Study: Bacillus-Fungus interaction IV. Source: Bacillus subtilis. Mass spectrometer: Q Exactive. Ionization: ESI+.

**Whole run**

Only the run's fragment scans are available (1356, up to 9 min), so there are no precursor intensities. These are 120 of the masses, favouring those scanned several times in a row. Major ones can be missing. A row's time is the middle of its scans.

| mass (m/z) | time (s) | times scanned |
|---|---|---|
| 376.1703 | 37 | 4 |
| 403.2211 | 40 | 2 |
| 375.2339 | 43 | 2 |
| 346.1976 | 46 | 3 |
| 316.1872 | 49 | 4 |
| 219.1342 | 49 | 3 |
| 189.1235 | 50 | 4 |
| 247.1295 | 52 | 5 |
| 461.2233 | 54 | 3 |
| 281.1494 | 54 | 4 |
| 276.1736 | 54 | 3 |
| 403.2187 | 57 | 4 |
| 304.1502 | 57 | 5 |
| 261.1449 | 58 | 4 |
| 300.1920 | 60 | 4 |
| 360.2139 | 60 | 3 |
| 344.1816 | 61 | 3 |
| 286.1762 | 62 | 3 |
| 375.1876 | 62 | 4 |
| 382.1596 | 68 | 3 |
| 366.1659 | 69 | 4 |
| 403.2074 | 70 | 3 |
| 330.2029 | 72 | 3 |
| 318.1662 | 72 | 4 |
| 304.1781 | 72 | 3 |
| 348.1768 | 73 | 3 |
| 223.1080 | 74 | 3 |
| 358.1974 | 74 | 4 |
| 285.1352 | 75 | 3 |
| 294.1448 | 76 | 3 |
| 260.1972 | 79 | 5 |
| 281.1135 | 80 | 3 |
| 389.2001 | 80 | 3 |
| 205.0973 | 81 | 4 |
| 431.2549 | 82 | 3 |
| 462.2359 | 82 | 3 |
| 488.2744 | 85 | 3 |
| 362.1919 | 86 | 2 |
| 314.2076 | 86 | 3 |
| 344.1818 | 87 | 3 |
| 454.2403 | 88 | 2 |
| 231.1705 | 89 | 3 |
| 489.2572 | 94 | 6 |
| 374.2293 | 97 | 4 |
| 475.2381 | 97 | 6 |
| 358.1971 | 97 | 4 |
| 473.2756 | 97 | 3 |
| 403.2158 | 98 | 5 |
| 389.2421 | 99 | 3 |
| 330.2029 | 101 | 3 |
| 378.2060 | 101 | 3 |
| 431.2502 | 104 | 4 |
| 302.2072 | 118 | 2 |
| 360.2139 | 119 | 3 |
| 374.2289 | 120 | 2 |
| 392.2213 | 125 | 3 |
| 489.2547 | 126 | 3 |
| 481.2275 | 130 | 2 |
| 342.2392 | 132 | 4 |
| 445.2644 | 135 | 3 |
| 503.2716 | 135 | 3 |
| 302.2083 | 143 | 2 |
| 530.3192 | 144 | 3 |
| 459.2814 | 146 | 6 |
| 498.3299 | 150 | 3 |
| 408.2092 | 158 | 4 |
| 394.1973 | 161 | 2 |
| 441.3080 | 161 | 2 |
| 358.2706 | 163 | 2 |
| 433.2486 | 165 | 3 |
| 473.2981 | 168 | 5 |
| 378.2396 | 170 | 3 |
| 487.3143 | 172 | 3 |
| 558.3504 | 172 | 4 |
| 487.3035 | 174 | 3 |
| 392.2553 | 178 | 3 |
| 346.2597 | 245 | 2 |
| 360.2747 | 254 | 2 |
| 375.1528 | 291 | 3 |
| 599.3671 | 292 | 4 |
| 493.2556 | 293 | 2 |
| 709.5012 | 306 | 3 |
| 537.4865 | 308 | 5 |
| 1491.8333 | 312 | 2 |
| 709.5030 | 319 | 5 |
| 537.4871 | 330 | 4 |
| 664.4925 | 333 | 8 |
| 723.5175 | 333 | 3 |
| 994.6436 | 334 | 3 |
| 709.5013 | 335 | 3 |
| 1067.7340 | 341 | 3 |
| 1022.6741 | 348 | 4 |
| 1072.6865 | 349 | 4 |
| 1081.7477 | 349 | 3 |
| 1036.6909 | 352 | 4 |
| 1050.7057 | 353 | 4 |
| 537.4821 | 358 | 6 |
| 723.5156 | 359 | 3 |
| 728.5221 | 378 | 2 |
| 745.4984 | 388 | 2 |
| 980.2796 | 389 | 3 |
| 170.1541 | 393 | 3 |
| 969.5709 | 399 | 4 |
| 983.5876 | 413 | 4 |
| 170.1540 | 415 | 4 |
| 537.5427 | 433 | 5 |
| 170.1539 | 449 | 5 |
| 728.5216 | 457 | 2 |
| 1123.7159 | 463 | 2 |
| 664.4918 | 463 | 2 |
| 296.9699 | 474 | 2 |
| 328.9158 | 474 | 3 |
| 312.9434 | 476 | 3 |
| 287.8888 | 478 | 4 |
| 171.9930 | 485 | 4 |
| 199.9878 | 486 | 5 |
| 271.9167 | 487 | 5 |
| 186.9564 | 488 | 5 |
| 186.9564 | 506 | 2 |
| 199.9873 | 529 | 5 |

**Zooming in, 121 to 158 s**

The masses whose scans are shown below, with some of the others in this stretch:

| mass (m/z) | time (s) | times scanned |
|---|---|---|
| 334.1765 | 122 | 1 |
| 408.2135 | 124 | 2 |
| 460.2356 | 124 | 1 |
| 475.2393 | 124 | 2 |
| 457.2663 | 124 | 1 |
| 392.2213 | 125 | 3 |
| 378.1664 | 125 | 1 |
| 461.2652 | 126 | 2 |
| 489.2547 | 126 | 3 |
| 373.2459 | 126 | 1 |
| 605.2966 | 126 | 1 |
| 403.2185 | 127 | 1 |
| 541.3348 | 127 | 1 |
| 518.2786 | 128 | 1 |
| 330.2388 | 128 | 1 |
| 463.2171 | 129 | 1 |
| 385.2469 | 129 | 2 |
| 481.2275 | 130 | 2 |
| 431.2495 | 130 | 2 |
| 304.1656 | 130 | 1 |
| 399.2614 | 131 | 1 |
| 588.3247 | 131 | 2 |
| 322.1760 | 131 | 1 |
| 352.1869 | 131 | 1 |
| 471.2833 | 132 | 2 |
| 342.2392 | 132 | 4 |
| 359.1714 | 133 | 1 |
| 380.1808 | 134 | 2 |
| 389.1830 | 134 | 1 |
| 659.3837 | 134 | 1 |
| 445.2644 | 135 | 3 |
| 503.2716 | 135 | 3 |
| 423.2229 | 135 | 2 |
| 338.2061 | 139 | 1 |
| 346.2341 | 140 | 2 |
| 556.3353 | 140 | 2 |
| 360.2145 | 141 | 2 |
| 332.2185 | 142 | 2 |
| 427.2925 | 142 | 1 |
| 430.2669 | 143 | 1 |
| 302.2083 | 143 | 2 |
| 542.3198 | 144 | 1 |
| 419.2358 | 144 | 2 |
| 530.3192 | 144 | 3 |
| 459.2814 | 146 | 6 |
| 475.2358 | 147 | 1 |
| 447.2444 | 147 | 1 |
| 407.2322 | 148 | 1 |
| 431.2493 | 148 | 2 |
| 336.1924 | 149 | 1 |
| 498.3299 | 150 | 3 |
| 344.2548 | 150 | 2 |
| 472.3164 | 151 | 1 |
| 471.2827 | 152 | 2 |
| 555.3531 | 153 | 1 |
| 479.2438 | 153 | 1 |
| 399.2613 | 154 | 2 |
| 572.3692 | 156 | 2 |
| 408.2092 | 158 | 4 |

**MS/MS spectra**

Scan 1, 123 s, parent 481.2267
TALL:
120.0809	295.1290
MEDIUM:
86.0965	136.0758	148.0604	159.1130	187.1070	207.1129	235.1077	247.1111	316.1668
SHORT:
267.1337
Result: Ion formula probably C22H33N4O8+. A better scan would help confirm this. Estimated probability 0.64.
Peak formulas, by exact mass:
  86.0965 = C5H12N+
  120.0809 = C8H10N+
  136.0758 = C8H10NO+
  148.0604 = C5H10NO4+
  159.1130 = C7H15N2O2+
  187.1070 = C8H15N2O3+
  207.1129 = C11H15N2O2+
  235.1077 = C12H15N2O3+
  247.1111 = C18H15O+
  267.1337 = C13H19N2O4+
  295.1290 = C14H19N2O5+
  316.1668 = C17H22N3O3+

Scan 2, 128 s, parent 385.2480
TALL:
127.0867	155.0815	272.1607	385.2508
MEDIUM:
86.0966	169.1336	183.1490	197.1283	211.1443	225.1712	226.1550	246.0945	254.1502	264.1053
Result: Small ions: 86.0966 C5H12N+. Possible markers: 86.0966 (leucine or isoleucine immonium).

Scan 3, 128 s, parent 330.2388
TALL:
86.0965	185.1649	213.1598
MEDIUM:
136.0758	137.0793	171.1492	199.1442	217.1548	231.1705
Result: Tentatively Ile-Val-Val, CCC(C)C(N)C(=O)NC(C(=O)NC(C(=O)O)C(C)C)C(C)C or a related isomer (C16H31N3O4, [M+H]+). Estimated probability 0.52. Likely class: Polypeptides.
Peak formulas, by exact mass:
  86.0965 = C5H12N+
  136.0758 = C8H10NO+
  171.1492 = C9H19N2O+
  185.1649 = C10H21N2O+
  199.1442 = C10H19N2O2+
  213.1598 = C11H21N2O2+
  217.1548 = C10H21N2O3+
  231.1705 = C11H23N2O3+ (C5H9NO lost)
Possible structures for C16H31N3O4 [M+H]+ (probability):
  0.22 Ile-Val-Val, CCC(C)C(N)C(=O)NC(C(=O)NC(C(=O)O)C(C)C)C(C)C
  0.19 Leu-Val-Val, CC(C)CC(N)C(=O)NC(C(=O)NC(C(=O)O)C(C)C)C(C)C
  0.03 Val-Leu-Val, CC(C)CC(NC(=O)C(N)C(C)C)C(=O)NC(C(=O)O)C(C)C
  0.56 something else

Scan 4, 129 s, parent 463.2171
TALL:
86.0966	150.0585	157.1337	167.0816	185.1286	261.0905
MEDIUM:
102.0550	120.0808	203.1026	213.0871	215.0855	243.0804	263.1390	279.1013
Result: Small ions: 120.0808 C8H10N+, 102.0550 C4H8NO2+, 86.0966 C5H12N+. Possible markers: 86.0966 (leucine or isoleucine immonium).

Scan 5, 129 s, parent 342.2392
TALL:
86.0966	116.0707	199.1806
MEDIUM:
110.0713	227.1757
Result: Tentatively Ile-Ile-Pro, CCC(C)C(N)C(=O)NC(C(=O)N1CCCC1C(=O)O)C(C)CC or a related isomer (C17H31N3O4, [M+H]+). Estimated probability 0.52. Likely class: Carboxylic acids and derivatives.
Peak formulas, by exact mass:
  86.0966 = C5H12N+
  110.0713 = C5H8N3+
  116.0707 = C5H10NO2+
  199.1806 = C11H23N2O+
  227.1757 = C12H23N2O2+
Possible structures for C17H31N3O4 [M+H]+ (probability):
  0.25 Ile-Ile-Pro, CCC(C)C(N)C(=O)NC(C(=O)N1CCCC1C(=O)O)C(C)CC
  0.08 Ile-Leu-Pro, CCC(C)C(N)C(=O)NC(CC(C)C)C(=O)N1CCCC1C(=O)O
  0.05 Leu-Ile-Pro, CCC(C)C(NC(=O)C(N)CC(C)C)C(=O)N1CCCC1C(=O)O
  0.05 Leu-Leu-Pro, CC(C)CC(N)C(=O)NC(CC(C)C)C(=O)N1CCCC1C(=O)O
  0.57 something else

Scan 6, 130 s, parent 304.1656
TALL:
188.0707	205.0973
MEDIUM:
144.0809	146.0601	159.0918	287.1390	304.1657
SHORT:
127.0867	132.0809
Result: Tentatively Val-trp, CC(C)C(N)C(=O)NC(Cc1c[nH]c2ccccc12)C(=O)O or a related isomer (C16H21N3O3, [M+H]+). Estimated probability 0.63. Likely class: Carboxylic acids and derivatives.
Peak formulas, by exact mass:
  127.0867 = C6H11N2O+
  132.0809 = C9H10N+
  144.0809 = C10H10N+
  146.0601 = C9H8NO+
  159.0918 = C10H11N2+
  188.0707 = C11H10NO2+
  205.0973 = C11H13N2O2+ (C5H9NO lost)
  287.1390 = C16H19N2O3+ (NH3 lost)
  304.1657 = C16H22N3O3+ precursor

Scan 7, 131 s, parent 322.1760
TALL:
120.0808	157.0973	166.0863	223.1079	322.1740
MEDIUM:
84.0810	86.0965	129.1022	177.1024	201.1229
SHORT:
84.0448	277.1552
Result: Likely Val-Gly-Phe, CC(C)C(N)C(=O)NCC(=O)NC(Cc1ccccc1)C(=O)O or a close isomer (C16H23N3O4, [M+H]+). Estimated probability 0.74.
Peak formulas, by exact mass:
  84.0448 = C4H6NO+
  84.0810 = C5H10N+
  86.0965 = C5H12N+
  120.0808 = C8H10N+
  129.1022 = C6H13N2O+
  157.0973 = C7H13N2O2+
  166.0863 = C9H12NO2+
  177.1024 = C10H13N2O+
  201.1229 = C9H17N2O3+
  223.1079 = C11H15N2O3+ (C5H9NO lost)
  277.1552 = C15H21N2O3+ (CH3NO lost)
  322.1740 = C16H24N3O4+ precursor

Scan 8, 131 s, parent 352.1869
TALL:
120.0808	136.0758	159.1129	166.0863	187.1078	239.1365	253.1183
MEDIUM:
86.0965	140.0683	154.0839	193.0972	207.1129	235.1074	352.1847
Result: Tentatively Val-Ser-Phe, CC(C)C(N)C(=O)NC(CO)C(=O)NC(Cc1ccccc1)C(=O)O or a related isomer (C17H25N3O5, [M+H]+). Estimated probability 0.64. Likely class: Polypeptides.
Peak formulas, by exact mass:
  86.0965 = C5H12N+
  120.0808 = C8H10N+
  136.0758 = C8H10NO+
  159.1129 = C7H15N2O2+
  166.0863 = C9H12NO2+
  187.1078 = C8H15N2O3+
  193.0972 = C10H13N2O2+
  207.1129 = C11H15N2O2+
  235.1074 = C12H15N2O3+
  253.1183 = C12H17N2O4+ (C5H9NO lost)
  352.1847 = C17H26N3O5+ precursor

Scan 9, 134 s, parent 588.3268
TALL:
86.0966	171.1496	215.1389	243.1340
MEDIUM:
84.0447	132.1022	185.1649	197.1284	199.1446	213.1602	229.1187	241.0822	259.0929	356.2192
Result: Ion C26H46N5O10+, likely [M+H]+ of C26H45N5O10; structure open. A better scan would help confirm this. Estimated probability 0.83.
Peak formulas, by exact mass:
  84.0447 = C4H6NO+
  86.0966 = C5H12N+
  132.1022 = C6H14NO2+
  171.1496 = C9H19N2O+
  185.1649 = C10H21N2O+
  197.1284 = C10H17N2O2+
  199.1446 = C10H19N2O2+
  213.1602 = C11H21N2O2+
  215.1389 = C10H19N2O3+
  229.1187 = C10H17N2O4+
  241.0822 = C10H13N2O5+
  243.1340 = C11H19N2O4+
  259.0929 = C10H15N2O6+
  356.2192 = C17H30N3O5+

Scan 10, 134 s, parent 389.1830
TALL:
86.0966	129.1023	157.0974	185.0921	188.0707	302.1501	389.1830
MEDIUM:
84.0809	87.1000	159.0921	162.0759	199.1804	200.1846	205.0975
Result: Tentatively NC(CO)C(=O)N1CCCC1C(=O)NC(Cc1c[nH]c2ccccc12)C(=O)O or a related isomer (C19H24N4O5, [M+H]+). Estimated probability 0.52.
Peak formulas, by exact mass:
  84.0809 = C5H10N+
  86.0966 = C5H12N+
  129.1023 = C6H13N2O+
  157.0974 = C7H13N2O2+
  159.0921 = C10H11N2+
  162.0759 = C6H12NO4+
  185.0921 = C8H13N2O3+
  188.0707 = C11H10NO2+
  205.0975 = C11H13N2O2+
  302.1501 = C16H20N3O3+ (C3H5NO2 lost)
  389.1830 = C19H25N4O5+ precursor
Possible structures for C19H24N4O5 [M+H]+ (probability):
  0.38 NC(CO)C(=O)N1CCCC1C(=O)NC(Cc1c[nH]c2ccccc12)C(=O)O
  0.62 something else

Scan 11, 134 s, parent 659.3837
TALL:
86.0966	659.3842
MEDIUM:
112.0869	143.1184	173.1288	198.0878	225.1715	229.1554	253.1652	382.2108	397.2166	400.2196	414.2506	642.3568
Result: Ion C27H51N10O9+, likely [M+H]+ of C27H50N10O9; structure open. Estimated probability 0.82.
Peak formulas, by exact mass:
  86.0966 = C5H12N+
  112.0869 = C5H10N3+
  143.1184 = C7H15N2O+
  173.1288 = C8H17N2O2+
  198.0878 = C8H12N3O3+
  225.1715 = C11H21N4O+
  229.1554 = C11H21N2O3+
  400.2196 = C17H30N5O6+
  642.3568 = C27H48N9O9+ (NH3 lost)
  659.3842 = C27H51N10O9+ precursor

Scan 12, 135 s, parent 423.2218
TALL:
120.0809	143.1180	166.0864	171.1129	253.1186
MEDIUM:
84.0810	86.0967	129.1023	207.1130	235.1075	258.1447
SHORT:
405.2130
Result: Ion formula probably C20H31N4O6+. A better scan would help confirm this. Estimated probability 0.71.
Peak formulas, by exact mass:
  84.0810 = C5H10N+
  86.0967 = C5H12N+
  120.0809 = C8H10N+
  129.1023 = C6H13N2O+
  143.1180 = C7H15N2O+
  166.0864 = C9H12NO2+
  171.1129 = C8H15N2O2+
  207.1130 = C11H15N2O2+
  235.1075 = C12H15N2O3+
  253.1186 = C12H17N2O4+
  258.1447 = C11H20N3O4+
  405.2130 = C20H29N4O5+ (H2O lost)
Possible structures for C20H30N4O6 [M+H]+ (probability):
  0.08 CC(C)CC(NC(=O)CN)C(=O)NC(CO)C(=O)NC(Cc1ccccc1)C(=O)O (in silico)
  0.04 CCC(C)C(NC(=O)CN)C(=O)NC(CO)C(=O)NC(Cc1ccccc1)C(=O)O (in silico)
  0.88 something else

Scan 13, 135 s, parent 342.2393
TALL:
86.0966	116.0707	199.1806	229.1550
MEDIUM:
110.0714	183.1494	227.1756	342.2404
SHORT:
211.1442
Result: Tentatively Ile-Ile-Pro, CCC(C)C(N)C(=O)NC(C(=O)N1CCCC1C(=O)O)C(C)CC or a related isomer (C17H31N3O4, [M+H]+). Estimated probability 0.52.
Peak formulas, by exact mass:
  86.0966 = C5H12N+
  110.0714 = C5H8N3+
  116.0707 = C5H10NO2+
  183.1494 = C10H19N2O+
  199.1806 = C11H23N2O+
  211.1442 = C11H19N2O2+
  227.1756 = C12H23N2O2+
  229.1550 = C11H21N2O3+
  342.2404 = C17H32N3O4+ precursor
Possible structures for C17H31N3O4 [M+H]+ (probability):
  0.25 Ile-Ile-Pro, CCC(C)C(N)C(=O)NC(C(=O)N1CCCC1C(=O)O)C(C)CC
  0.08 Ile-Leu-Pro, CCC(C)C(N)C(=O)NC(CC(C)C)C(=O)N1CCCC1C(=O)O
  0.05 Leu-Ile-Pro, CCC(C)C(NC(=O)C(N)CC(C)C)C(=O)N1CCCC1C(=O)O
  0.05 Leu-Leu-Pro, CC(C)CC(N)C(=O)NC(CC(C)C)C(=O)N1CCCC1C(=O)O
  0.57 something else

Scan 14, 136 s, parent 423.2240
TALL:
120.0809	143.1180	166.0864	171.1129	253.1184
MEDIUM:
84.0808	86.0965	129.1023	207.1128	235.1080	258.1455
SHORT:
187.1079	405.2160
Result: Ion C20H31N4O6+, likely [M+H]+ of C20H30N4O6; structure open. Estimated probability 0.90. Likely class: Polypeptides. A better scan would help confirm this.
Peak formulas, by exact mass:
  84.0808 = C5H10N+
  86.0965 = C5H12N+
  120.0809 = C8H10N+
  129.1023 = C6H13N2O+
  143.1180 = C7H15N2O+
  166.0864 = C9H12NO2+
  171.1129 = C8H15N2O2+
  187.1079 = C8H15N2O3+
  207.1128 = C11H15N2O2+
  235.1080 = C12H15N2O3+
  253.1184 = C12H17N2O4+
  258.1455 = C11H20N3O4+
  405.2160 = C20H29N4O5+ (H2O lost)
Possible structures for C20H30N4O6 [M+H]+ (probability):
  0.10 CC(C)CC(NC(=O)CN)C(=O)NC(CO)C(=O)NC(Cc1ccccc1)C(=O)O (in silico)
  0.05 CCC(C)C(NC(=O)CN)C(=O)NC(CO)C(=O)NC(Cc1ccccc1)C(=O)O (in silico)
  0.85 something else

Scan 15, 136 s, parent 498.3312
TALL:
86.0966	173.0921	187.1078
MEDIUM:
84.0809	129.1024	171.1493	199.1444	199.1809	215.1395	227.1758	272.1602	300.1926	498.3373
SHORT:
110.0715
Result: Small ions: 173.0921 C7H13N2O3+, 86.0966 C5H12N+, 84.0809 C5H10N+. Possible markers: 86.0966 (leucine or isoleucine immonium).

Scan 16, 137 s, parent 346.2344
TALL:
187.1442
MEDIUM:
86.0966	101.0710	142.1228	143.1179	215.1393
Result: Ion C16H32N3O5+, likely [M+H]+ of C16H31N3O5; structure open. Estimated probability 0.96. Likely class: Polypeptides.
Peak formulas, by exact mass:
  86.0966 = C5H12N+
  101.0710 = C4H9N2O+
  142.1228 = C8H16NO+
  143.1179 = C7H15N2O+
  187.1442 = C9H19N2O2+
  215.1393 = C10H19N2O3+
Possible structures for C16H31N3O5 [M+H]+ (probability):
  0.13 Thr-Ile-Ile, CCC(C)C(NC(=O)C(NC(=O)C(N)C(C)O)C(C)CC)C(=O)O
  0.07 Thr-Ile-Leu, CCC(C)C(NC(=O)C(N)C(C)O)C(=O)NC(CC(C)C)C(=O)O
  0.05 Thr-Leu-Ile, CCC(C)C(NC(=O)C(CC(C)C)NC(=O)C(N)C(C)O)C(=O)O
  0.75 something else

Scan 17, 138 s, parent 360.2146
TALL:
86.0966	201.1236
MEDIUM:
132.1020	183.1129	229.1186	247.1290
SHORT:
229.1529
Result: Ion C16H30N3O6+, likely [M+H]+ of C16H29N3O6; structure open. Estimated probability 0.99.
Peak formulas, by exact mass:
  86.0966 = C5H12N+
  132.1020 = C6H14NO2+
  183.1129 = C9H15N2O2+
  201.1236 = C9H17N2O3+
  229.1186 = C10H17N2O4+
  247.1290 = C10H19N2O5+
Possible structures for C16H29N3O6 [M+H]+ (probability):
  0.13 Ile-Asp-Ile, CCC(C)C(N)C(=O)NC(CC(=O)O)C(=O)NC(C(=O)O)C(C)CC
  0.08 Leu-Asp-Ile, CCC(C)C(NC(=O)C(CC(=O)O)NC(=O)C(N)CC(C)C)C(=O)O
  0.06 Ile-Asp-Leu, CCC(C)C(N)C(=O)NC(CC(=O)O)C(=O)NC(CC(C)C)C(=O)O
  0.06 Leu-Asp-Leu, CC(C)CC(N)C(=O)NC(CC(=O)O)C(=O)NC(CC(C)C)C(=O)O
  0.67 something else

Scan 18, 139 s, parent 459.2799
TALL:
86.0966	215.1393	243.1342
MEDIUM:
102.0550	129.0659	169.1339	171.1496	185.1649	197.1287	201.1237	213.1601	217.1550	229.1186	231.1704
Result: Ion C21H39N4O7+, likely [M+H]+ of C21H38N4O7; structure open. Estimated probability 0.85.
Peak formulas, by exact mass:
  86.0966 = C5H12N+
  102.0550 = C4H8NO2+
  129.0659 = C5H9N2O2+
  169.1339 = C9H17N2O+
  171.1496 = C9H19N2O+
  185.1649 = C10H21N2O+
  197.1287 = C10H17N2O2+
  201.1237 = C9H17N2O3+
  213.1601 = C11H21N2O2+
  215.1393 = C10H19N2O3+
  217.1550 = C10H21N2O3+
  229.1186 = C10H17N2O4+
  231.1704 = C11H23N2O3+
  243.1342 = C11H19N2O4+

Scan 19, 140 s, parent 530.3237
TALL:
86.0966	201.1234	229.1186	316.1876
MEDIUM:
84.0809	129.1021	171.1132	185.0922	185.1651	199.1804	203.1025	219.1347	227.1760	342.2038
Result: Small ions: 86.0966 C5H12N+, 84.0809 C5H10N+. Possible markers: 86.0966 (leucine or isoleucine immonium).

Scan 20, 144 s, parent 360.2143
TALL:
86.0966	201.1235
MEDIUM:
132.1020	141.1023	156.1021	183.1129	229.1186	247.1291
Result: Ion C16H30N3O6+, likely [M+H]+ of C16H29N3O6; structure open. Estimated probability 0.98.
Peak formulas, by exact mass:
  86.0966 = C5H12N+
  132.1020 = C6H14NO2+
  141.1023 = C7H13N2O+
  156.1021 = C8H14NO2+
  183.1129 = C9H15N2O2+
  201.1235 = C9H17N2O3+
  229.1186 = C10H17N2O4+
  247.1291 = C10H19N2O5+
Possible structures for C16H29N3O6 [M+H]+ (probability):
  0.13 Ile-Asp-Ile, CCC(C)C(N)C(=O)NC(CC(=O)O)C(=O)NC(C(=O)O)C(C)CC
  0.08 Leu-Asp-Ile, CCC(C)C(NC(=O)C(CC(=O)O)NC(=O)C(N)CC(C)C)C(=O)O
  0.06 Ile-Asp-Leu, CCC(C)C(N)C(=O)NC(CC(=O)O)C(=O)NC(CC(C)C)C(=O)O
  0.06 Leu-Asp-Leu, CC(C)CC(N)C(=O)NC(CC(=O)O)C(=O)NC(CC(C)C)C(=O)O
  0.67 something else

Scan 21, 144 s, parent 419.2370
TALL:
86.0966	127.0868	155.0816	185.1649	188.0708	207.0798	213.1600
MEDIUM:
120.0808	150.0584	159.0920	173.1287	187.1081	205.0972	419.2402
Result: Small ions: 159.0920 C10H11N2+, 120.0808 C8H10N+, 86.0966 C5H12N+. Possible markers: 120.0808 (phenylalanine immonium), 86.0966 (leucine or isoleucine immonium). Tentative formulas, best first: C23H35N2O3S+, score 0.25.

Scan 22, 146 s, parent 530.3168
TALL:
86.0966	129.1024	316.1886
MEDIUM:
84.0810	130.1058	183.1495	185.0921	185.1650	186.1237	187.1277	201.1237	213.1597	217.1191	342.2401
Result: Ion C24H44N5O8+, likely [M+H]+ of C24H43N5O8; structure open. Estimated probability 0.93. Likely class: Polypeptides. A better scan would help confirm this.
Peak formulas, by exact mass:
  84.0810 = C5H10N+
  86.0966 = C5H12N+
  129.1024 = C6H13N2O+
  183.1495 = C10H19N2O+
  185.0921 = C8H13N2O3+
  185.1650 = C10H21N2O+
  186.1237 = C8H16N3O2+
  201.1237 = C9H17N2O3+
  213.1597 = C11H21N2O2+
  217.1191 = C9H17N2O4+
  342.2401 = C17H32N3O4+

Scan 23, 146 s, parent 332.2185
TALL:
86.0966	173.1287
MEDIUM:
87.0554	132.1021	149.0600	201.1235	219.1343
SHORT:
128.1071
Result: Ion C15H30N3O5+, likely [M+H]+ of C15H29N3O5; structure open. Estimated probability 0.97.
Peak formulas, by exact mass:
  86.0966 = C5H12N+
  87.0554 = C3H7N2O+
  128.1071 = C7H14NO+
  132.1021 = C6H14NO2+
  149.0600 = C9H9O2+
  173.1287 = C8H17N2O2+
  201.1235 = C9H17N2O3+
  219.1343 = C9H19N2O4+
Possible structures for C15H29N3O5 [M+H]+ (probability):
  0.11 Ile-Ser-Ile, CCC(C)C(N)C(=O)NC(CO)C(=O)NC(C(=O)O)C(C)CC
  0.06 Leu-Ser-Leu, CC(C)CC(N)C(=O)NC(CO)C(=O)NC(CC(C)C)C(=O)O
  0.04 Ile-Ser-Leu, CCC(C)C(N)C(=O)NC(CO)C(=O)NC(CC(C)C)C(=O)O
  0.04 Leu-Ser-Ile, CCC(C)C(NC(=O)C(CO)NC(=O)C(N)CC(C)C)C(=O)O
  0.75 something else

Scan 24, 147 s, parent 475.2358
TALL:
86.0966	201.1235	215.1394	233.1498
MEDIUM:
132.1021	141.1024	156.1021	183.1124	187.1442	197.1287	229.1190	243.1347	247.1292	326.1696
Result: Small ions: 86.0966 C5H12N+. Possible markers: 86.0966 (leucine or isoleucine immonium).

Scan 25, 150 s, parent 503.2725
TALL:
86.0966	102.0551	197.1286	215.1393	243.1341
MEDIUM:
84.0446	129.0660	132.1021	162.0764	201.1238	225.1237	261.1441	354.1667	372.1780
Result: Tentatively CC(C)CC(N)C(=O)NC(CCC(=O)O)C(=O)NC(CCC(=O)O)C(=O)NC(CC(C)C)C(=O)O or a related isomer (C22H38N4O9, [M+H]+). Estimated probability 0.52.
Peak formulas, by exact mass:
  84.0446 = C4H6NO+
  86.0966 = C5H12N+
  102.0551 = C4H8NO2+
  129.0660 = C5H9N2O2+
  132.1021 = C6H14NO2+
  162.0764 = C6H12NO4+
  197.1286 = C10H17N2O2+
  201.1238 = C9H17N2O3+
  215.1393 = C10H19N2O3+
  225.1237 = C11H17N2O3+
  243.1341 = C11H19N2O4+
  261.1441 = C11H21N2O5+
  354.1667 = C16H24N3O6+
  372.1780 = C16H26N3O7+
Possible structures for C22H38N4O9 [M+H]+ (probability):
  0.34 CC(C)CC(N)C(=O)NC(CCC(=O)O)C(=O)NC(CCC(=O)O)C(=O)NC(CC(C)C)C(=O)O
  0.66 something else

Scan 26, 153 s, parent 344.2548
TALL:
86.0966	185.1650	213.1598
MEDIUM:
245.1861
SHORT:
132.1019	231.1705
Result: Tentatively Val-Leu-Ile, CCC(C)C(NC(=O)C(CC(C)C)NC(=O)C(N)C(C)C)C(=O)O or a related isomer (C17H33N3O4, [M+H]+). Estimated probability 0.51. Likely class: Polypeptides.
Peak formulas, by exact mass:
  86.0966 = C5H12N+
  132.1019 = C6H14NO2+
  185.1650 = C10H21N2O+
  213.1598 = C11H21N2O2+
  231.1705 = C11H23N2O3+
  245.1861 = C12H25N2O3+ (C5H9NO lost)

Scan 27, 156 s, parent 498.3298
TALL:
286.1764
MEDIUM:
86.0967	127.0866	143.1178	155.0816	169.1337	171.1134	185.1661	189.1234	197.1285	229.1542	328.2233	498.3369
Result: Ion formula probably C24H44N5O6+. Estimated probability 0.62.
Peak formulas, by exact mass:
  86.0967 = C5H12N+
  127.0866 = C6H11N2O+
  143.1178 = C7H15N2O+
  155.0816 = C7H11N2O2+
  169.1337 = C9H17N2O+
  171.1134 = C8H15N2O2+
  185.1661 = C10H21N2O+
  189.1234 = C8H17N2O3+
  197.1285 = C10H17N2O2+
  229.1542 = C11H21N2O3+
  286.1764 = C13H24N3O4+
  328.2233 = C16H30N3O4+

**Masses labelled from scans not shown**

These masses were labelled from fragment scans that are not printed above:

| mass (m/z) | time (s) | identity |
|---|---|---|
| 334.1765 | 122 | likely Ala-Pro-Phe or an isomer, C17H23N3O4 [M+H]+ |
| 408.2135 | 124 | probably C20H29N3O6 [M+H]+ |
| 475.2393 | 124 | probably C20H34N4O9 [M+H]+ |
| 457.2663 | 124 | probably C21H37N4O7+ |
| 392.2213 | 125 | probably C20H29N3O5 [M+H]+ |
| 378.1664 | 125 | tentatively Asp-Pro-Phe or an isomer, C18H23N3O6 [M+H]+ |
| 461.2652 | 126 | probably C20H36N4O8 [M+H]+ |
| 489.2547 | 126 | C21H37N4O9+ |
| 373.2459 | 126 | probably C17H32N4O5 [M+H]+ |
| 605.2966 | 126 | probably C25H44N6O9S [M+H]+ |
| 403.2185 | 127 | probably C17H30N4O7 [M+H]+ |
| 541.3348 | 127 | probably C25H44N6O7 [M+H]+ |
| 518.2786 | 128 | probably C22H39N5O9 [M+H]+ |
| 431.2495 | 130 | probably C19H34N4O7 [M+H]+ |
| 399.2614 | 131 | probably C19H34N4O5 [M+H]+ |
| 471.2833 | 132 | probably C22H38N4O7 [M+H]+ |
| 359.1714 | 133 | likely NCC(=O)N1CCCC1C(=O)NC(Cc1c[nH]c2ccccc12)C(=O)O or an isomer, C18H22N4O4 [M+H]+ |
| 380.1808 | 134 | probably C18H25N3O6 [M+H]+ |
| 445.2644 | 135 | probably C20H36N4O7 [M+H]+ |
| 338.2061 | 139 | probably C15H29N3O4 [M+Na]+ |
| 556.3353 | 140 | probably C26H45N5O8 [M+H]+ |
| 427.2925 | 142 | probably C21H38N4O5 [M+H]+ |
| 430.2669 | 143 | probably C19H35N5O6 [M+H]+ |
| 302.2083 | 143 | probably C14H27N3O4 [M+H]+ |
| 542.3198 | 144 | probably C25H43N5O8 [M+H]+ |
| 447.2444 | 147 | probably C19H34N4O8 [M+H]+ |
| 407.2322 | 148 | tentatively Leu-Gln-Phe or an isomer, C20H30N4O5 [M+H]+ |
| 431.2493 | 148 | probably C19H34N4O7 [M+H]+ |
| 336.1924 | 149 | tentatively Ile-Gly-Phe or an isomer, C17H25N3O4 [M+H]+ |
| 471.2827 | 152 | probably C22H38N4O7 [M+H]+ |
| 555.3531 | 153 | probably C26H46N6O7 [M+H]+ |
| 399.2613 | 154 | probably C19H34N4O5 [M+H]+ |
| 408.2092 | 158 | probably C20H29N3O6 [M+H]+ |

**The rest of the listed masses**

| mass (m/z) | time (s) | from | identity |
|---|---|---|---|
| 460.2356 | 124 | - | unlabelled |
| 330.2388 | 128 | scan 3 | tentatively Ile-Val-Val or an isomer, C16H31N3O4 [M+H]+ |
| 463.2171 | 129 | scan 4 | unlabelled |
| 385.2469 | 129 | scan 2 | unlabelled |
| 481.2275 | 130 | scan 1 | tentatively C22H33N4O8+ |
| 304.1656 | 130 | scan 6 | tentatively Val-trp or an isomer, C16H21N3O3 [M+H]+ |
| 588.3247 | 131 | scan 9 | probably C26H45N5O10 [M+H]+ |
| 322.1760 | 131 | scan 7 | likely Val-Gly-Phe or an isomer, C16H23N3O4 [M+H]+ |
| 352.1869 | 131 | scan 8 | tentatively Val-Ser-Phe or an isomer, C17H25N3O5 [M+H]+ |
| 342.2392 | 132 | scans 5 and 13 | tentatively Ile-Ile-Pro or an isomer, C17H31N3O4 [M+H]+ |
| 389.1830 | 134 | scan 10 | tentatively NC(CO)C(=O)N1CCCC1C(=O)NC(Cc1c[nH]c2ccccc12)C(=O)O or an isomer, C19H24N4O5 [M+H]+ |
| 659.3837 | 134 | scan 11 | probably C27H50N10O9 [M+H]+ |
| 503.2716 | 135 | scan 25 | tentatively CC(C)CC(N)C(=O)NC(CCC(=O)O)C(=O)NC(CCC(=O)O)C(=O)NC(CC(C)C)C(=O)O or an isomer, C22H38N4O9 [M+H]+ |
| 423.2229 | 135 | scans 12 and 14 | probably C20H30N4O6 [M+H]+ |
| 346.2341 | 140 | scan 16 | probably C16H31N3O5 [M+H]+ |
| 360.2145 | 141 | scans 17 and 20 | probably C16H29N3O6 [M+H]+ |
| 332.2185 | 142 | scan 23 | probably C15H29N3O5 [M+H]+ |
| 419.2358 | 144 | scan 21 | unlabelled |
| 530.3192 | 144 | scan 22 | probably C24H43N5O8 [M+H]+ |
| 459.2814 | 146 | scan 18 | probably C21H38N4O7 [M+H]+ |
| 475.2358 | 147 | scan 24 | unlabelled |
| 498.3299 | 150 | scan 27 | tentatively C24H44N5O6+ |
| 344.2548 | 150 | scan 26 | tentatively Val-Leu-Ile or an isomer, C17H33N3O4 [M+H]+ |
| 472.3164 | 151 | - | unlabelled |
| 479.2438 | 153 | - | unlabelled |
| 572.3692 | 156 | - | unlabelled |